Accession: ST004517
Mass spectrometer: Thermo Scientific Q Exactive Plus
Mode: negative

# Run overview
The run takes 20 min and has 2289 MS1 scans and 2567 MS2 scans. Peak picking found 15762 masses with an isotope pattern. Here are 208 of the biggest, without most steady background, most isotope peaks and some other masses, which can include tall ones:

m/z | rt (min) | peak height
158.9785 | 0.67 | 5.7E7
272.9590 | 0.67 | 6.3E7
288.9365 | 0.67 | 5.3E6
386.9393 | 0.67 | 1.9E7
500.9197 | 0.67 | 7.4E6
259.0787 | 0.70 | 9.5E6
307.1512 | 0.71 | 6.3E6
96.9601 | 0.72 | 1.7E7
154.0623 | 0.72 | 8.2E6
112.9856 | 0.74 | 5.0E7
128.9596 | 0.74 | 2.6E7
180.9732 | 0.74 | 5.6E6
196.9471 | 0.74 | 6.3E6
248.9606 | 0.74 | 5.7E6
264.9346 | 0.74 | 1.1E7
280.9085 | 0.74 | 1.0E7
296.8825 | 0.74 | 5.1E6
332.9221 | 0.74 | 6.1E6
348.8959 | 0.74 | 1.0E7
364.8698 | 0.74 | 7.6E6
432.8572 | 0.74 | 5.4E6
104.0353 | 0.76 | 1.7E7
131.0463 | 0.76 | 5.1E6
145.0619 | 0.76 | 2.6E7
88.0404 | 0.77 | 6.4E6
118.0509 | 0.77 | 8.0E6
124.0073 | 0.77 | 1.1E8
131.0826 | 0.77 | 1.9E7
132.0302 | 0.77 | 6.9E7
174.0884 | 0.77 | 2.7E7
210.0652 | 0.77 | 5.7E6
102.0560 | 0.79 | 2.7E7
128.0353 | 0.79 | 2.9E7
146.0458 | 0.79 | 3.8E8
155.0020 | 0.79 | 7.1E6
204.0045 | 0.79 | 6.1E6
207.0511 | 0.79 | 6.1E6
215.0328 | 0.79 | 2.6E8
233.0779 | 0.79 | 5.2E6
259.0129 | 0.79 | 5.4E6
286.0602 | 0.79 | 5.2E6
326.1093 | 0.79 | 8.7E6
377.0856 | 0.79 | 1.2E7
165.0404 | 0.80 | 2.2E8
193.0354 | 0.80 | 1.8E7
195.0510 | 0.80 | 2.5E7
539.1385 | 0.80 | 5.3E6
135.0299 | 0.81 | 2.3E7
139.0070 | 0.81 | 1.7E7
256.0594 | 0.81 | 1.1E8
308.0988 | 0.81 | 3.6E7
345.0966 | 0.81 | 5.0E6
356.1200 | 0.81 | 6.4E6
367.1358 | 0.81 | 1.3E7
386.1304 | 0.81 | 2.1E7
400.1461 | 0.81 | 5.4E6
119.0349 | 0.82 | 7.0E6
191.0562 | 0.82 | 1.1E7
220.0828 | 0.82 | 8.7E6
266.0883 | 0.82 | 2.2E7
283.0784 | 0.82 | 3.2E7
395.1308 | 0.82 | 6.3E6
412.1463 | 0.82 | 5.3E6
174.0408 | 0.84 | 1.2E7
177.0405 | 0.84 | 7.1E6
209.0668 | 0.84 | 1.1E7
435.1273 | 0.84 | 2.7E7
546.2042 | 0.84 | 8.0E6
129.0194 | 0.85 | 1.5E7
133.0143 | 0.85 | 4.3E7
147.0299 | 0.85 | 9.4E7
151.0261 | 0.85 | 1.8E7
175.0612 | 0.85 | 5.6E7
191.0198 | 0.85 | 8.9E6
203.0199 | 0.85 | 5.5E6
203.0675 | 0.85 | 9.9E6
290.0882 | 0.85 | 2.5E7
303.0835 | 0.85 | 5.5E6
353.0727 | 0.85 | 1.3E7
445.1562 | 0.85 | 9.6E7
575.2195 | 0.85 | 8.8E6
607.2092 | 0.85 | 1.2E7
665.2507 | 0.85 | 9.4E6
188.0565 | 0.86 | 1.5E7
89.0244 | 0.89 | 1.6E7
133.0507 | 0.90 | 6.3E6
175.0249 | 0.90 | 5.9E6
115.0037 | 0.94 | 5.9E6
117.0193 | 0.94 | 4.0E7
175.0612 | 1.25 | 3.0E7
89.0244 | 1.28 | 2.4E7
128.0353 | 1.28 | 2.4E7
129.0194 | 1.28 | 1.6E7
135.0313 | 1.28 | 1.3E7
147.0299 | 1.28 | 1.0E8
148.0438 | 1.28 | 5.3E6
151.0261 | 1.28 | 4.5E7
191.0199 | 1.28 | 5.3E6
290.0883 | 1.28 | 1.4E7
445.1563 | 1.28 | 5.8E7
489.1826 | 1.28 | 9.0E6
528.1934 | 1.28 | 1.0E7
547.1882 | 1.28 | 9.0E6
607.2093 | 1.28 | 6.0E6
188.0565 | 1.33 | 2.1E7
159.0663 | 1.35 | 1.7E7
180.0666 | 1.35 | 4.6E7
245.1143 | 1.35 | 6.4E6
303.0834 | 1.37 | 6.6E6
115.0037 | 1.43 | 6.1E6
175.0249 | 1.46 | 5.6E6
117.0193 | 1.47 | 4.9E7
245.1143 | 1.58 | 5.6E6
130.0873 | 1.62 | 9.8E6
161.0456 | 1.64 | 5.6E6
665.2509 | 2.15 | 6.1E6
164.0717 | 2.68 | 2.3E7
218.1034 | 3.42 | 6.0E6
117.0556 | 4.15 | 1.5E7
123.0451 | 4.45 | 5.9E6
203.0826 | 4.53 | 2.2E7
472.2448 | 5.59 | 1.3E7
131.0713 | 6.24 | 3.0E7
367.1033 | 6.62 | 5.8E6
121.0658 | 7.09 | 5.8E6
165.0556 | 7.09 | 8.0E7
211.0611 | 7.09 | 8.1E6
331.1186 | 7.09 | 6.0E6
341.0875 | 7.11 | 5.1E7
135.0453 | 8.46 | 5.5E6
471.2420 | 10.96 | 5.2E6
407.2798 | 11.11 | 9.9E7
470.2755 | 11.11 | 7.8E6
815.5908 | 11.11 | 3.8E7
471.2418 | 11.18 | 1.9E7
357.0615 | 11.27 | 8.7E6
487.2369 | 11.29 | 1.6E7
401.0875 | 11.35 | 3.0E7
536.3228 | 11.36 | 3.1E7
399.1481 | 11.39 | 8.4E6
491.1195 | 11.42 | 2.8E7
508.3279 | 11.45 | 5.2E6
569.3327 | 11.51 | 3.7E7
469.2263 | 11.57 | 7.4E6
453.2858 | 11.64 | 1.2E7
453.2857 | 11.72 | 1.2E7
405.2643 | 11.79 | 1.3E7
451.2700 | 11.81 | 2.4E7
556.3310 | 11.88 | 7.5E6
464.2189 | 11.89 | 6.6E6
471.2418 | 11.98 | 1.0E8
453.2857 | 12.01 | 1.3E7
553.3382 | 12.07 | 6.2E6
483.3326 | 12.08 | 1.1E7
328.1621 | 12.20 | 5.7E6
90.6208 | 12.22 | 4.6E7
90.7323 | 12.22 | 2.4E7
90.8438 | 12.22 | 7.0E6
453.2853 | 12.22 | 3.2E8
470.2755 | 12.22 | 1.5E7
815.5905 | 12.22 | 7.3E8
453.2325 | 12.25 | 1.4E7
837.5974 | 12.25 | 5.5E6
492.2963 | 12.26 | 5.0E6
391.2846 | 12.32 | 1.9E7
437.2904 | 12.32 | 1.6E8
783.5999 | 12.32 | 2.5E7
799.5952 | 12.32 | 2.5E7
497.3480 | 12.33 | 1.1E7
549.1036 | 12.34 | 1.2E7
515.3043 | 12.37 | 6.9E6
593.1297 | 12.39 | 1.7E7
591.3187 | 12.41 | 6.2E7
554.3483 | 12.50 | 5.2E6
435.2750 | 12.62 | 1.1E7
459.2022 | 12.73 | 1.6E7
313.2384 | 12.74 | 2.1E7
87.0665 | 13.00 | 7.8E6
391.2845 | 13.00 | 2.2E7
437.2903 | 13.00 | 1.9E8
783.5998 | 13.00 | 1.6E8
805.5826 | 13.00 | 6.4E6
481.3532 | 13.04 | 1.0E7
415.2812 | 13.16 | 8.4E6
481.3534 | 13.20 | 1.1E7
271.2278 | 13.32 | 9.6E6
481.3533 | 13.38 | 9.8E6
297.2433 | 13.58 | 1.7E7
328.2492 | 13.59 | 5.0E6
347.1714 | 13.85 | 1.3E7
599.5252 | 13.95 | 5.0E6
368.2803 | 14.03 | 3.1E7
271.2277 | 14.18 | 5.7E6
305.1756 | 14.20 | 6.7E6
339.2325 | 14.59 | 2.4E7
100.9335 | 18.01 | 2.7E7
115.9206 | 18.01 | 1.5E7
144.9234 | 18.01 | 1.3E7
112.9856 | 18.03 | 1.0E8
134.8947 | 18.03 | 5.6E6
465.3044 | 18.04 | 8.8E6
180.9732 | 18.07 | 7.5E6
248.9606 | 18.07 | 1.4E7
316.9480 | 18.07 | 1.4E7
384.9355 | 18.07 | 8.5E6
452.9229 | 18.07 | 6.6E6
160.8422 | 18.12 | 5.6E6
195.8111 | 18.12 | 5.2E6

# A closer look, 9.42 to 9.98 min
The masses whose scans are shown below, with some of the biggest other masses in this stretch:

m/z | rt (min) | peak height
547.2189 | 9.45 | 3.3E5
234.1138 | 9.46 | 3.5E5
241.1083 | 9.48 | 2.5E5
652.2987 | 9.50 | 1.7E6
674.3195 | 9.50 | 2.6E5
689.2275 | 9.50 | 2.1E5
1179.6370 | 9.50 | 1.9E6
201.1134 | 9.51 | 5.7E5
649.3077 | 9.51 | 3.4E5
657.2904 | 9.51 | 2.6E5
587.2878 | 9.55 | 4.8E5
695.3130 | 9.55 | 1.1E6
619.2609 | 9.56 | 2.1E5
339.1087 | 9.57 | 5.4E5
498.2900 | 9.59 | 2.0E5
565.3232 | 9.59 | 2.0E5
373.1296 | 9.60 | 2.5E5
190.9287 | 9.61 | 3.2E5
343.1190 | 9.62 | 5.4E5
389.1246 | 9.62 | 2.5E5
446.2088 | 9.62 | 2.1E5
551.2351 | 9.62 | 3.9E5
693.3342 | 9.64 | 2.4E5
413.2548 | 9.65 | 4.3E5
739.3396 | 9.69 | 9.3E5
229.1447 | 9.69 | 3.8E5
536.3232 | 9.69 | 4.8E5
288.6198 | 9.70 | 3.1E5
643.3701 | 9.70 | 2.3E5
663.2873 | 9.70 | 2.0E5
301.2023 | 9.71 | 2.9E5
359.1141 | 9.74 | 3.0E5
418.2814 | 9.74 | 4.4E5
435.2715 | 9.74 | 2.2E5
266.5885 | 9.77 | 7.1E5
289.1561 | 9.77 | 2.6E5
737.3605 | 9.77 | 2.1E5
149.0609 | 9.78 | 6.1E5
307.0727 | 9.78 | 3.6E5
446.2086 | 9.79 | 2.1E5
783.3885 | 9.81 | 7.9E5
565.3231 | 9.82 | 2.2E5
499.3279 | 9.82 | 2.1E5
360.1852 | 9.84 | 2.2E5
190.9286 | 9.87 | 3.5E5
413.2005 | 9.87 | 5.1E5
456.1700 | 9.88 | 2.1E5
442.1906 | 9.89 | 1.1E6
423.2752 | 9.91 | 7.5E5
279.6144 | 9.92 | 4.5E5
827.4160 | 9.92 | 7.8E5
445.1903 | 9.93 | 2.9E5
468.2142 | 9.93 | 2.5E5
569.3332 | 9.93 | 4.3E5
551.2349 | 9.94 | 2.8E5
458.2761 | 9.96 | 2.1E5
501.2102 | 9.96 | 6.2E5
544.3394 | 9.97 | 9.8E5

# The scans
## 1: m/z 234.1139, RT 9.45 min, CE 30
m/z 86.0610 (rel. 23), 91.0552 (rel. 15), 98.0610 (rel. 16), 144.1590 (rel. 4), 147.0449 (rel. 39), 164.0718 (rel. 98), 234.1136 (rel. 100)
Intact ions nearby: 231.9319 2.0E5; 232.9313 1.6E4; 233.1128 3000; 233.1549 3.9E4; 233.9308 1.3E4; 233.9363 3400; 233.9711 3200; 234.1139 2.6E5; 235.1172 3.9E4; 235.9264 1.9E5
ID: Composition C13H16NO3-; not identified further. Confidence 1.00. Likely class: Carboxylic acids and derivatives.
Peaks: 234.1136: C13H16NO3- precursor | 164.0718: C9H10NO2- (loss of C4H6O) | 147.0449: C9H7O2- (loss of C4H9NO) | 98.0610: C5H8NO- | 91.0552: C7H7- | 86.0610: C4H8NO-

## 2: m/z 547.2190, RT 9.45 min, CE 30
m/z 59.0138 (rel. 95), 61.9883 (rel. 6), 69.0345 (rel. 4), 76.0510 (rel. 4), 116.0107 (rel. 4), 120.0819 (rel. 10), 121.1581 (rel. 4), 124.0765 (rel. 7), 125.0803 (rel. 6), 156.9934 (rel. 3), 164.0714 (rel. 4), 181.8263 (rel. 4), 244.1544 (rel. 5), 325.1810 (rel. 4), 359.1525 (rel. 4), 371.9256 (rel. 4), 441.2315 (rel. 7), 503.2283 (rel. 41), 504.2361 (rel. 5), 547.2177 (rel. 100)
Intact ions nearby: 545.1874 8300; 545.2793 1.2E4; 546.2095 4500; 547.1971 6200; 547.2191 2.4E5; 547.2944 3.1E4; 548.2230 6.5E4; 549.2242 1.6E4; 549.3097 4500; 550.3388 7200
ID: Ion formula probably C28H35O11-. Confidence 0.55.
Peaks: 547.2177: C28H35O11- precursor | 503.2283: C27H35O9- (loss of CO2) | 325.1810: C21H25O3- | 69.0345: C4H5O- | 59.0138: C2H3O2-

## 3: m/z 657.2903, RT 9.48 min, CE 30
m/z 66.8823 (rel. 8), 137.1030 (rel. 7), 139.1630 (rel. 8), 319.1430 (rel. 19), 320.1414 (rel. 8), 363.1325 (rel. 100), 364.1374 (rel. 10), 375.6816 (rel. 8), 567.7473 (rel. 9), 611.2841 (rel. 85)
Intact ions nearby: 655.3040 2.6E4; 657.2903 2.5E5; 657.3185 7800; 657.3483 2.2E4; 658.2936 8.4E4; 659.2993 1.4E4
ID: The ion is best explained as C29H38FN10O7-.
Peaks: 611.2841: C28H36FN10O5- (loss of CH2O2) | 320.1414: C16H19FN3O3-

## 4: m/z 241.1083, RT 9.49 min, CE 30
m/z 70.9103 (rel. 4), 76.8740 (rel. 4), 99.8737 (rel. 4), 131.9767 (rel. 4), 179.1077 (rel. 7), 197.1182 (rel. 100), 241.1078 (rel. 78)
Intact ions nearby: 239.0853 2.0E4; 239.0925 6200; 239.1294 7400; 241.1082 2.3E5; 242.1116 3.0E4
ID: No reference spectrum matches. Formula candidates: C12H17O5-, score 0.83. Top candidate: [M-H]- of C12H18O5. If C12H17O5-: assigned product ions: 197.1182 C11H17O3-, 179.1077 C11H15O2-. Losses from the precursor: CO2 to 197.1182.

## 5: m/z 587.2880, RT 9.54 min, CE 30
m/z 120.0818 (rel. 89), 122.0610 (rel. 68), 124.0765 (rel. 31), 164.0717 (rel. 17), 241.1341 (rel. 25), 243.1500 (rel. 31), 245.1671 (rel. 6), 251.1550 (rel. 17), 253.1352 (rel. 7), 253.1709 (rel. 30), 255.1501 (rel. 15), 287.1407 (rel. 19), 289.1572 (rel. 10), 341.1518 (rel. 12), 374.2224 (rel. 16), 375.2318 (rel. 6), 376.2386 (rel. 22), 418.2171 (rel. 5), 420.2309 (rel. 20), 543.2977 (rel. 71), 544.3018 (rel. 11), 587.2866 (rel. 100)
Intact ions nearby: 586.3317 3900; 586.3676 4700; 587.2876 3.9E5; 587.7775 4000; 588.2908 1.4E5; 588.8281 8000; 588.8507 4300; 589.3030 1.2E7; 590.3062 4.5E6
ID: Likely formula C33H40N4O6 ([M-H]-, ion C33H39N4O6-). Confidence 0.99. Likely class: Tetrapyrroles and derivatives.
Peaks: 587.2866: C33H39N4O6- precursor | 543.2977: C32H39N4O4- (loss of CO2) | 418.2171: C30H28NO- | 376.2386: C24H30N3O- | 375.2318: C26H31O2- | 374.2224: C24H28N3O- | 287.1407: C16H19N2O3- | 255.1501: C16H19N2O- | 253.1709: C17H21N2- | 253.1352: C16H17N2O- | 251.1550: C17H19N2- | 243.1500: C15H19N2O- | 241.1341: C15H17N2O- | 164.0717: C9H10NO2- | 124.0765: C7H10NO- | 122.0610: C7H8NO- | 120.0818: C8H10N-

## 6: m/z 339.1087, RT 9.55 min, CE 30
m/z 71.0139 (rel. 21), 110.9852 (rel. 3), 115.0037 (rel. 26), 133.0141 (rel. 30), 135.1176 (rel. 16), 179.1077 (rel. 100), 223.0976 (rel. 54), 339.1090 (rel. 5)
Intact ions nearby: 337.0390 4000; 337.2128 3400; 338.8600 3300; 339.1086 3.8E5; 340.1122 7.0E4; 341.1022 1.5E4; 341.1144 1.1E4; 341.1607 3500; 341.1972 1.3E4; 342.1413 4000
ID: Ion formula probably C16H19O8-. Confidence 0.89.
Peaks: 339.1090: C16H19O8- precursor | 223.0976: C12H15O4- | 179.1077: C11H15O2- | 135.1176: C10H15- | 133.0141: C4H5O5- | 115.0037: C4H3O4- | 71.0139: C3H3O2-

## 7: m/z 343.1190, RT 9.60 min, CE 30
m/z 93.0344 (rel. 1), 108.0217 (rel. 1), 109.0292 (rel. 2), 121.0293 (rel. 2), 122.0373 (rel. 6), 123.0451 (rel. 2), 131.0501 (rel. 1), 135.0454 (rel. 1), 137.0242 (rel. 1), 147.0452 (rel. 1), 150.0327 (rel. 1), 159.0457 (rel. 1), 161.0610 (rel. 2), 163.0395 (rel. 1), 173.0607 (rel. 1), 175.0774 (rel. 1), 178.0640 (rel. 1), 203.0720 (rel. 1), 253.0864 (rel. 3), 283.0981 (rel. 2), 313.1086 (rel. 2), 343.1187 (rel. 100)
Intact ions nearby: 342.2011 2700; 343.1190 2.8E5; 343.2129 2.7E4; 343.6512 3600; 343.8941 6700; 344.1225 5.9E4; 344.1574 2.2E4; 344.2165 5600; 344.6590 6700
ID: Composition C19H19O6-; not identified further. Confidence 1.00.
Peaks: 343.1187: C19H19O6- precursor | 313.1086: C18H17O5- (loss of CH2O) | 283.0981: C17H15O4- (loss of C2H4O2) | 253.0864: C16H13O3- (loss of C3H6O3) | 203.0720: C12H11O3- | 178.0640: C10H10O3-• | 173.0607: C11H9O2- | 163.0395: C9H7O3- | 161.0610: C10H9O2- | 159.0457: C10H7O2- | 150.0327: C8H6O3-• | 147.0452: C9H7O2- | 137.0242: C7H5O3- | 135.0454: C8H7O2- | 131.0501: C9H7O- | 123.0451: C7H7O2- | 122.0373: C7H6O2-• | 121.0293: C7H5O2- | 109.0292: C6H5O2- | 108.0217: C6H4O2-• | 93.0344: C6H5O-

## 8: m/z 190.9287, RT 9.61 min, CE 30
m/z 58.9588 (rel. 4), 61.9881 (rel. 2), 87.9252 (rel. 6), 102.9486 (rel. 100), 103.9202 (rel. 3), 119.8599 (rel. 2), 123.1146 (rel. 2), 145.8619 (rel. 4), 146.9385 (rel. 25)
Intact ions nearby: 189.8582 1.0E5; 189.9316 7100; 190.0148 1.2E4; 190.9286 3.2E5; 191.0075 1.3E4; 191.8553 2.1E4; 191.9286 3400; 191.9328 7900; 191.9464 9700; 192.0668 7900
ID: Likely inorganic or metal-containing ion. Confidence 0.80.

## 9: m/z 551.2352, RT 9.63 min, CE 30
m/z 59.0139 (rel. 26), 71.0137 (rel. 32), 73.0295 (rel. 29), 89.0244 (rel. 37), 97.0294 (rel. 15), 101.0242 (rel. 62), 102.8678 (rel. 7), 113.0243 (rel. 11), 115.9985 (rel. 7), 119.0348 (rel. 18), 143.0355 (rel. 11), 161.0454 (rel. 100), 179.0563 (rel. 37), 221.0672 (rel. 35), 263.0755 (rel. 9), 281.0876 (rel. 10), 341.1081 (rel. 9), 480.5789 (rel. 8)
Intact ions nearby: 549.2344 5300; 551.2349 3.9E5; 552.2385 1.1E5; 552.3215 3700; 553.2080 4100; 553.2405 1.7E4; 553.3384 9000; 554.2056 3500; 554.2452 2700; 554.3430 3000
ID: Likely formula C23H38O12 ([M+HCOO]-, ion C24H39O14-). Confidence 0.86.
Peaks: 341.1081: C12H21O11- | 281.0876: C10H17O9- | 221.0672: C8H13O7- | 179.0563: C6H11O6- | 161.0454: C6H9O5- | 143.0355: C6H7O4- | 119.0348: C4H7O4- | 113.0243: C5H5O3- | 101.0242: C4H5O3- | 97.0294: C5H5O2- | 89.0244: C3H5O3- | 73.0295: C3H5O2- | 71.0137: C3H3O2- | 59.0139: C2H3O2-

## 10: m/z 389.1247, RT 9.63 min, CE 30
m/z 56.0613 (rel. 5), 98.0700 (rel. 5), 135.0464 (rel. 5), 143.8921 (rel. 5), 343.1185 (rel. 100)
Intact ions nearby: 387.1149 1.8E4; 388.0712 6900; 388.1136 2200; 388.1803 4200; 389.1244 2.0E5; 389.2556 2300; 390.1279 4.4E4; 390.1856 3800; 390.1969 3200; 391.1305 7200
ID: Composition C20H21O8-; not identified further. Confidence 0.92.
Peaks: 343.1185: C19H19O6- (loss of CH2O2)

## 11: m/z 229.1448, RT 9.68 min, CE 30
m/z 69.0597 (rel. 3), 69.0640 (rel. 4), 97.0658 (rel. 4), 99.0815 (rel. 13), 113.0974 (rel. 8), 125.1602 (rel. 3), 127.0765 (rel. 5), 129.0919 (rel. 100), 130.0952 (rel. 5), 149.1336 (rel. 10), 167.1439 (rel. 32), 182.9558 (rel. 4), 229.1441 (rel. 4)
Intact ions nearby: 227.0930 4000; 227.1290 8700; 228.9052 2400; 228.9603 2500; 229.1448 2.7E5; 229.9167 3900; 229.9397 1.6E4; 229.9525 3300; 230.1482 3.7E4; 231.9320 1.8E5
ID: Tentatively the lipid FA 12:1;O2 (C12H22O4, [M-H]-). Confidence 0.55.
Peaks: 229.1441: C12H21O4- precursor | 167.1439: C11H19O- (loss of CH2O3) | 149.1336: C11H17- (loss of CH4O4) | 129.0919: C7H13O2- | 127.0765: C7H11O2- | 113.0974: C7H13O- | 99.0815: C6H11O-

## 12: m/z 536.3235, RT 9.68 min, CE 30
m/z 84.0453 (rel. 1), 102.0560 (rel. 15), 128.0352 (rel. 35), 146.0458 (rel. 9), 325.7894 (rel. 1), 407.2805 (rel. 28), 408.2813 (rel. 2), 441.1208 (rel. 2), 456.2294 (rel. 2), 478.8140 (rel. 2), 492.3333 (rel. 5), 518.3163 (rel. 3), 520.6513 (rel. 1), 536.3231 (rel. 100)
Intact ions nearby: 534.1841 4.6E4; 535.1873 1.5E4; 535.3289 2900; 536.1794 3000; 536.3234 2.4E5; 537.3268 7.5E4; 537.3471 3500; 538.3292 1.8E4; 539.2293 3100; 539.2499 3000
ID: Composition C29H46NO8-; not identified further. Confidence 1.00. Likely class: Steroids and steroid derivatives.
Peaks: 536.3231: C29H46NO8- precursor | 492.3333: C28H46NO6- (loss of CO2) | 407.2805: C24H39O5- | 146.0458: C5H8NO4- | 128.0352: C5H6NO3- | 102.0560: C4H8NO2- | 84.0453: C4H6NO-

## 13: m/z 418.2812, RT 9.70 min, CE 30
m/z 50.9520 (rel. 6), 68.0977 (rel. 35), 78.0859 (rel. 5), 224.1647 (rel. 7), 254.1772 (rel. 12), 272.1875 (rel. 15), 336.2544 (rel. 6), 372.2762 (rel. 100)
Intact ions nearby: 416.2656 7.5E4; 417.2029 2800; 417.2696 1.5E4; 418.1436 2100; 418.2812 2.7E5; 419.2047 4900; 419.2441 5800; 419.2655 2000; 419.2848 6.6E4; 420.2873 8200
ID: Ion formula probably C21H40NO7-. Confidence 0.53.
Peaks: 372.2762: C20H38NO5- (loss of CH2O2) | 336.2544: C20H34NO3- | 272.1875: C14H26NO4- | 224.1647: C13H22NO2-

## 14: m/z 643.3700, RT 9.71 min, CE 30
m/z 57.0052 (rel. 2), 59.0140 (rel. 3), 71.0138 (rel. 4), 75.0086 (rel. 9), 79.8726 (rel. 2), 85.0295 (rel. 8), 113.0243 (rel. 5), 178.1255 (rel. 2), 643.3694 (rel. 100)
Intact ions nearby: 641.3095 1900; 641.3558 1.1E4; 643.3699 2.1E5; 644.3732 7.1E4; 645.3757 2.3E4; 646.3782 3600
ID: Formula C33H56O12 ([M-H]-), rings plus double bonds: 6. No structure assigned.
Peaks: 643.3694: C33H55O12- precursor | 113.0243: C5H5O3- | 85.0295: C4H5O2- | 75.0086: C2H3O3- | 71.0138: C3H3O2- | 59.0140: C2H3O2-

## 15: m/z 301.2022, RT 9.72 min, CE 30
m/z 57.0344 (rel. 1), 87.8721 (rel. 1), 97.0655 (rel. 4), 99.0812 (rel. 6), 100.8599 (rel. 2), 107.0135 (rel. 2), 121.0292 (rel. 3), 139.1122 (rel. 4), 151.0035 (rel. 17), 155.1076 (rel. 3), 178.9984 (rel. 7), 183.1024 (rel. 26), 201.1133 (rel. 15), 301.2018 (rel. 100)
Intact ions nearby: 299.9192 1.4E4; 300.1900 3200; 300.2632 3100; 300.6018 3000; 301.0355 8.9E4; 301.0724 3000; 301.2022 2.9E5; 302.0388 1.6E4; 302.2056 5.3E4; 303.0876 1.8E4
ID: Tentatively the lipid FA 16:1;O3 (C16H30O5, [M-H]-). Confidence 0.76.
Peaks: 301.2018: C16H29O5- precursor | 201.1133: C10H17O4- | 183.1024: C10H15O3- | 155.1076: C9H15O2- | 139.1122: C9H15O- | 121.0292: C7H5O2- | 99.0812: C6H11O- | 97.0655: C6H9O- | 57.0344: C3H5O-

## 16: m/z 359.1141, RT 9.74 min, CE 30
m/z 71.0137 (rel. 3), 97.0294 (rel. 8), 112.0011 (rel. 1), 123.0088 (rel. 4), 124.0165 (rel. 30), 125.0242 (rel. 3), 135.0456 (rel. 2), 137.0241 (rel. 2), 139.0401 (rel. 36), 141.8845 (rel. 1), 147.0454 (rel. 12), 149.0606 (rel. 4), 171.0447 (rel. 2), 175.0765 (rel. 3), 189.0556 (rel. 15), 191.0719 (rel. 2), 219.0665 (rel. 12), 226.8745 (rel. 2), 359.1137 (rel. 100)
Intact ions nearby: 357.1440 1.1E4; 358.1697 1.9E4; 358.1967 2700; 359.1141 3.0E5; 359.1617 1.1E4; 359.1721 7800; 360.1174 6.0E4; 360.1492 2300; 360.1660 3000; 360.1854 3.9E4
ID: Ion formula probably C19H19O7-. Confidence 0.51.
Peaks: 359.1137: C19H19O7- precursor | 219.0665: C12H11O4- | 191.0719: C11H11O3- | 189.0556: C11H9O3- | 175.0765: C11H11O2- | 171.0447: C11H7O2- | 149.0606: C9H9O2- | 147.0454: C9H7O2- | 139.0401: C7H7O3- | 137.0241: C7H5O3- | 135.0456: C8H7O2- | 125.0242: C6H5O3- | 124.0165: C6H4O3-• | 97.0294: C5H5O2- | 71.0137: C3H3O2-

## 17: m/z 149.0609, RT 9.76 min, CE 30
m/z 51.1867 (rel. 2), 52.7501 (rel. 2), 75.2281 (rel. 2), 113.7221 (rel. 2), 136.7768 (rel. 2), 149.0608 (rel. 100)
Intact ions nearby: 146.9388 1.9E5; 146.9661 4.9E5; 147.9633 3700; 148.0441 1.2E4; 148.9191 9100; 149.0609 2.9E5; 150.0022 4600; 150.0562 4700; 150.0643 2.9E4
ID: Composition C9H9O2-; not identified further. This scan alone may not settle the call.

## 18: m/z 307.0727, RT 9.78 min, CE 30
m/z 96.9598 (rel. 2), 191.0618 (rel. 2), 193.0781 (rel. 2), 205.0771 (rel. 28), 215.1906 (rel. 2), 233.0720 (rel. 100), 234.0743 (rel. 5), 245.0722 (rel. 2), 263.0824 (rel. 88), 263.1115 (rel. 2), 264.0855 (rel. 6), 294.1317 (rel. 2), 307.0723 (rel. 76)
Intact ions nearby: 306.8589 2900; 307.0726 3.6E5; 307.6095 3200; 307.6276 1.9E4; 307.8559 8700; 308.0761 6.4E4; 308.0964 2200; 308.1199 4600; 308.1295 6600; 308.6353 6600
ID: Likely Flazin, O=C(O)c1cc2c([nH]c3ccccc32)c(-c2ccc(CO)o2)n1 (C17H12N2O4, [M-H]-). Confidence 0.74. Likely class: Harmala alkaloids.
Peaks: 307.0723: C17H11N2O4- precursor | 263.0824: C16H11N2O2- (loss of CO2) | 233.0720: C15H9N2O- (loss of C2H2O3) | 205.0771: C14H9N2-
Possible structures for C17H12N2O4 [M-H]- (probability): 0.74 Flazin, O=C(O)c1cc2c([nH]c3ccccc32)c(-c2ccc(CO)o2)n1 | 0.26 something else

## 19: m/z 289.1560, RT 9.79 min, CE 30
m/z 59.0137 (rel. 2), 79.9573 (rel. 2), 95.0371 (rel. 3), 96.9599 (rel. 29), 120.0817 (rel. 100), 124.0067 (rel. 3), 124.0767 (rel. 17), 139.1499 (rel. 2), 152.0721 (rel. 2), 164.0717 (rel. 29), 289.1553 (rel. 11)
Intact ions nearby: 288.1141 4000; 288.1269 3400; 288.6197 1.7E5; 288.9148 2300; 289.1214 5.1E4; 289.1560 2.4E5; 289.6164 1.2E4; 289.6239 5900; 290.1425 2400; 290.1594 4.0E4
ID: Ion formula probably C16H21N2O3-. Confidence 0.70. The spectrum may be mixed.
Peaks: 289.1553: C16H21N2O3- precursor | 164.0717: C9H10NO2- | 124.0767: C7H10NO- | 120.0817: C8H10N-

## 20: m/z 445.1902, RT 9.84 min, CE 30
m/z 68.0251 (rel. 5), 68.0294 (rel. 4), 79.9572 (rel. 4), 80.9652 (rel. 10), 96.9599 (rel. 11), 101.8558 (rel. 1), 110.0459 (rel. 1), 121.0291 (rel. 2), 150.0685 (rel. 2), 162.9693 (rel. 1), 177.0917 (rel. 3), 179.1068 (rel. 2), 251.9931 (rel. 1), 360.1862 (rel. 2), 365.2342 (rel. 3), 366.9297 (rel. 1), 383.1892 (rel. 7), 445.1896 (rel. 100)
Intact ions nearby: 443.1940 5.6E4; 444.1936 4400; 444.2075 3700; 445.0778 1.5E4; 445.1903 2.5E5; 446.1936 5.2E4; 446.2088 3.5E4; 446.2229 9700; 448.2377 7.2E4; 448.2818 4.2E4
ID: Likely formula C21H34O8S ([M-H]-, ion C21H33O8S-). This scan alone may not settle the call. Confidence 0.72.
Peaks: 445.1896: C21H33O8S- precursor | 383.1892: C20H31O5S- (loss of CH2O3) | 365.2342: C21H33O5- (loss of SO3) | 179.1068: C11H15O2- | 177.0917: C11H13O2- | 150.0685: C9H10O2-• | 121.0291: C7H5O2- | 96.9599: HO4S- | 80.9652: HO3S-

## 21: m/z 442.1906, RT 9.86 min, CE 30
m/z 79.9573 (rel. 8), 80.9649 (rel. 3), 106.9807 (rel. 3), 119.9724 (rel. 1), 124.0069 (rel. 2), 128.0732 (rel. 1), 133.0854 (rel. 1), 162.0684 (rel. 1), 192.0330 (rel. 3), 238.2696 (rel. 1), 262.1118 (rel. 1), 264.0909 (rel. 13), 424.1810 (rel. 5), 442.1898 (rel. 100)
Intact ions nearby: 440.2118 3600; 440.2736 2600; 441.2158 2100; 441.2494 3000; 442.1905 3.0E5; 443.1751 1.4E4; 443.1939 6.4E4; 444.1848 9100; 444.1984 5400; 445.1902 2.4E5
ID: Likely formula C21H33NO7S ([M-H]-, ion C21H32NO7S-). Confidence 0.97.
Peaks: 442.1898: C21H32NO7S- precursor | 424.1810: C21H30NO6S- (loss of H2O) | 264.0909: C10H18NO5S- | 262.1118: C11H20NO4S- | 192.0330: C6H10NO4S- | 162.0684: C10H10O2-• | 124.0069: C2H6NO3S- | 106.9807: C2H3O3S- | 80.9649: HO3S-

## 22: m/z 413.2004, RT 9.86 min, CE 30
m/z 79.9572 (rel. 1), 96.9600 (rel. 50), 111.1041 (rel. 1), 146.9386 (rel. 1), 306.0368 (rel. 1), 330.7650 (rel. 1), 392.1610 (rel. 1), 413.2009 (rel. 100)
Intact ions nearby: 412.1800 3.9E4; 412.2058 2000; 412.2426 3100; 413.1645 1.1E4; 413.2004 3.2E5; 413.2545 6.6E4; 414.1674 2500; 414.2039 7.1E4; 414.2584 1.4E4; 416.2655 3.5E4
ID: Ion formula probably C21H33O6S-. Confidence 0.65.
Peaks: 413.2009: C21H33O6S- precursor | 96.9600: HO4S-
Possible structures for C21H34O6S [M-H]- (probability): 0.17 CC(=O)C1CCC2C3CCC4CC(O)(OS(=O)(=O)O)CCC4(C)C3CCC12C | 0.07 5.alpha.-Pregnan-3.alpha.,17-diol-20-one 3-sulfate, CC(=O)C1(O)CCC2C3CCC4CC(OS(=O)(=O)O)CCC4(C)C3CCC21C | 0.06 CC(O)C1(O)CCC2C3CC=C4CC(OS(=O)(=O)O)CCC4(C)C3CCC21C | 0.06 CC1C(OS(=O)(=O)O)CCC2(C)C1CCCC1(C)C(C3CCC(=O)O3)CCC12 | 0.03 CC(=O)C1C(O)CC2C3CCC4CC(OS(=O)(=O)O)CCC4(C)C3CCC21C (in silico) | 0.61 something else

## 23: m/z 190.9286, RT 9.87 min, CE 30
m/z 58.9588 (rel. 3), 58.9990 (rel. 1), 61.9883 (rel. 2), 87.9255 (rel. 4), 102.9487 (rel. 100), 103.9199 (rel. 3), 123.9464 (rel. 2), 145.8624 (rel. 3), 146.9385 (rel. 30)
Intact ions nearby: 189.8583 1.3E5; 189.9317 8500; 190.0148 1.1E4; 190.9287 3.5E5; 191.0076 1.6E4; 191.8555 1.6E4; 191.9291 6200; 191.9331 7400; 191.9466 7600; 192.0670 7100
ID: Likely inorganic or metal-containing ion. Confidence 0.80.

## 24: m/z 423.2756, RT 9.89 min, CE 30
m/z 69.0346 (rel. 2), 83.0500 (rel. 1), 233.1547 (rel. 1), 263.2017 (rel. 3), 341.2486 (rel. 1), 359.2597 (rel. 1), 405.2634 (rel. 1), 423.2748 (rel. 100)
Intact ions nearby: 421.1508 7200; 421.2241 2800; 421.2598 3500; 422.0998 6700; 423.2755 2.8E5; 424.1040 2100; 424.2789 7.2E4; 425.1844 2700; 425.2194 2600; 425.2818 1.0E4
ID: Composition C24H39O6-; not identified further. Confidence 1.00. Likely class: Steroids and steroid derivatives.
Peaks: 423.2748: C24H39O6- precursor | 405.2634: C24H37O5- (loss of H2O) | 359.2597: C23H35O3- (loss of CH2O2 + H2O) | 341.2486: C23H33O2- | 263.2017: C17H27O2- | 233.1547: C15H21O2- | 83.0500: C5H7O- | 69.0346: C4H5O-

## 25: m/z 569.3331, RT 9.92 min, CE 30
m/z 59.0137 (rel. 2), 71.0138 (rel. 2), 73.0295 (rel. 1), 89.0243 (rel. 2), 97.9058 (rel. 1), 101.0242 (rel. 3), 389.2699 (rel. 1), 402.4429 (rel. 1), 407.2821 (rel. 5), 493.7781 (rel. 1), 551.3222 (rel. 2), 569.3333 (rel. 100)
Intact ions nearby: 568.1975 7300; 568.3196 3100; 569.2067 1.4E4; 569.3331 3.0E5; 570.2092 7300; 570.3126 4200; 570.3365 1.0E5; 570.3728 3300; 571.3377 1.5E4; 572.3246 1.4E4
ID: Likely formula C30H50O10 ([M-H]-, ion C30H49O10-). Confidence 0.95.
Peaks: 569.3333: C30H49O10- precursor | 551.3222: C30H47O9- (loss of H2O) | 389.2699: C24H37O4- | 101.0242: C4H5O3- | 89.0243: C3H5O3- | 73.0295: C3H5O2- | 71.0138: C3H3O2- | 59.0137: C2H3O2-
Possible structures for C30H50O10 [M-H]- (probability): 0.12 CC(CCC(=O)O)C1CCC2C3C(O)CC4CC(OC5OC(CO)C(O)C(O)C5O)CCC4(C)C3CC(O)C12C | 0.09 CC(CCC(=O)O)C1CCC2C3C(O)C(O)C4CC(OC5OC(CO)C(O)C(O)C5O)CCC4(C)C3CCC12C | 0.04 CC(CCC(=O)O)C1CCC2C3C(O)CC4CC(O)CCC4(C)C3CC(OC3OC(CO)C(O)C(O)C3O)C12C (in silico) | 0.75 something else

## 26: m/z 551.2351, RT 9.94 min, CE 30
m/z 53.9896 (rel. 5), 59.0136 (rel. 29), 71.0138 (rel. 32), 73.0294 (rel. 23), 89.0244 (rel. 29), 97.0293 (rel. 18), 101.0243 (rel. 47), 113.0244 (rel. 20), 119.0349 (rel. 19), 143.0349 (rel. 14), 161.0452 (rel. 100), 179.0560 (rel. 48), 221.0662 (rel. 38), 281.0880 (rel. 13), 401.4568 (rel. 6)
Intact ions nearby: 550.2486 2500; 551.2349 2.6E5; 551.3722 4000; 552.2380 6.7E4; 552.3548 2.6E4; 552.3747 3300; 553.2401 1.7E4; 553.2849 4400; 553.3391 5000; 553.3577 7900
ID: Composition C24H39O14-; not identified further. Confidence 1.00.
Peaks: 281.0880: C10H17O9- | 221.0662: C8H13O7- | 179.0560: C6H11O6- | 161.0452: C6H9O5- | 143.0349: C6H7O4- | 119.0349: C4H7O4- | 113.0244: C5H5O3- | 101.0243: C4H5O3- | 97.0293: C5H5O2- | 89.0244: C3H5O3- | 73.0294: C3H5O2- | 71.0138: C3H3O2- | 59.0136: C2H3O2-

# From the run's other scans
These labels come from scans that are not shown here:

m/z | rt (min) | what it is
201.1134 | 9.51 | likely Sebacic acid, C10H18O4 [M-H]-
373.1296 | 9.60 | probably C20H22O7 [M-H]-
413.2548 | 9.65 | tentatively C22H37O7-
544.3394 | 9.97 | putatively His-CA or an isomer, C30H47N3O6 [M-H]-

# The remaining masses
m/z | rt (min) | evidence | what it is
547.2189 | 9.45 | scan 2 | tentatively C28H35O11-
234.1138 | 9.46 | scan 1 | C13H16NO3-
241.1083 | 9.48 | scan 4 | unassigned
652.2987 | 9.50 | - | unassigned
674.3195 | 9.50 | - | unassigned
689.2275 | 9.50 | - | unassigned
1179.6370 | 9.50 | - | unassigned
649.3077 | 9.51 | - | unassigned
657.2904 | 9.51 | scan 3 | C29H38FN10O7-
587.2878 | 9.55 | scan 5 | probably C33H40N4O6 [M-H]-
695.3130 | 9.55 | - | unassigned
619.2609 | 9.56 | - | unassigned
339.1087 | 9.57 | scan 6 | tentatively C16H19O8-
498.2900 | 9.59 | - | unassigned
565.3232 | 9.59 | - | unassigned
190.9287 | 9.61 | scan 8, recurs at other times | probably an inorganic or metal-containing ion (perhaps background, or a peak's tail)
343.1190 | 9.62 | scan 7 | C19H19O6-
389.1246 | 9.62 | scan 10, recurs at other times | C20H21O8- (perhaps background, or a peak's tail)
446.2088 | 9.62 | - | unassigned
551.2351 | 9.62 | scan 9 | probably C23H38O12 [M+HCOO]-
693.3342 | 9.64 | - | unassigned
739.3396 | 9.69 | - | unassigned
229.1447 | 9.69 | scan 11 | tentatively FA 12:1;O2, C12H22O4 [M-H]-
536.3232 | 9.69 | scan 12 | C29H46NO8-
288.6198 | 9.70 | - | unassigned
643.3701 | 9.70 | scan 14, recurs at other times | probably C33H56O12 [M-H]- (perhaps background, or a peak's tail)
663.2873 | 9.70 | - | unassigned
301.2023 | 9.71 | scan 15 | tentatively FA 16:1;O3, C16H30O5 [M-H]-
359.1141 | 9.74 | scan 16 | tentatively C19H19O7-
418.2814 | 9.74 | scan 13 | tentatively C21H40NO7-
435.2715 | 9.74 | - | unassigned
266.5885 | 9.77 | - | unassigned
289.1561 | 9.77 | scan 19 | tentatively C16H21N2O3- (the spectrum may be mixed)
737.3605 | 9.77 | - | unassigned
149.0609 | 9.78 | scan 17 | probably C9H9O2-
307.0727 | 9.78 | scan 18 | likely Flazin, C17H12N2O4 [M-H]-
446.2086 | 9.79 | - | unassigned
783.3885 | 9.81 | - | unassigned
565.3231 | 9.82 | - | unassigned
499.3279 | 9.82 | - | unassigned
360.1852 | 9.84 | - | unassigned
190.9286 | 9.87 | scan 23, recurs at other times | probably an inorganic or metal-containing ion (perhaps background, or a peak's tail)
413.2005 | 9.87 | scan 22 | tentatively C21H33O6S-
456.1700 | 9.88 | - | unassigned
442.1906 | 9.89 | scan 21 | probably C21H33NO7S [M-H]-
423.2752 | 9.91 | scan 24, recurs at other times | C24H39O6- (perhaps background, or a peak's tail)
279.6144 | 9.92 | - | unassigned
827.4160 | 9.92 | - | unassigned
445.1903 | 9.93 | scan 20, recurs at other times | probably C21H34O8S [M-H]- (perhaps background, or a peak's tail)
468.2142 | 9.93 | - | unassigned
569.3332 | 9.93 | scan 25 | probably C30H50O10 [M-H]-
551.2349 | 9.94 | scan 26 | C24H39O14-
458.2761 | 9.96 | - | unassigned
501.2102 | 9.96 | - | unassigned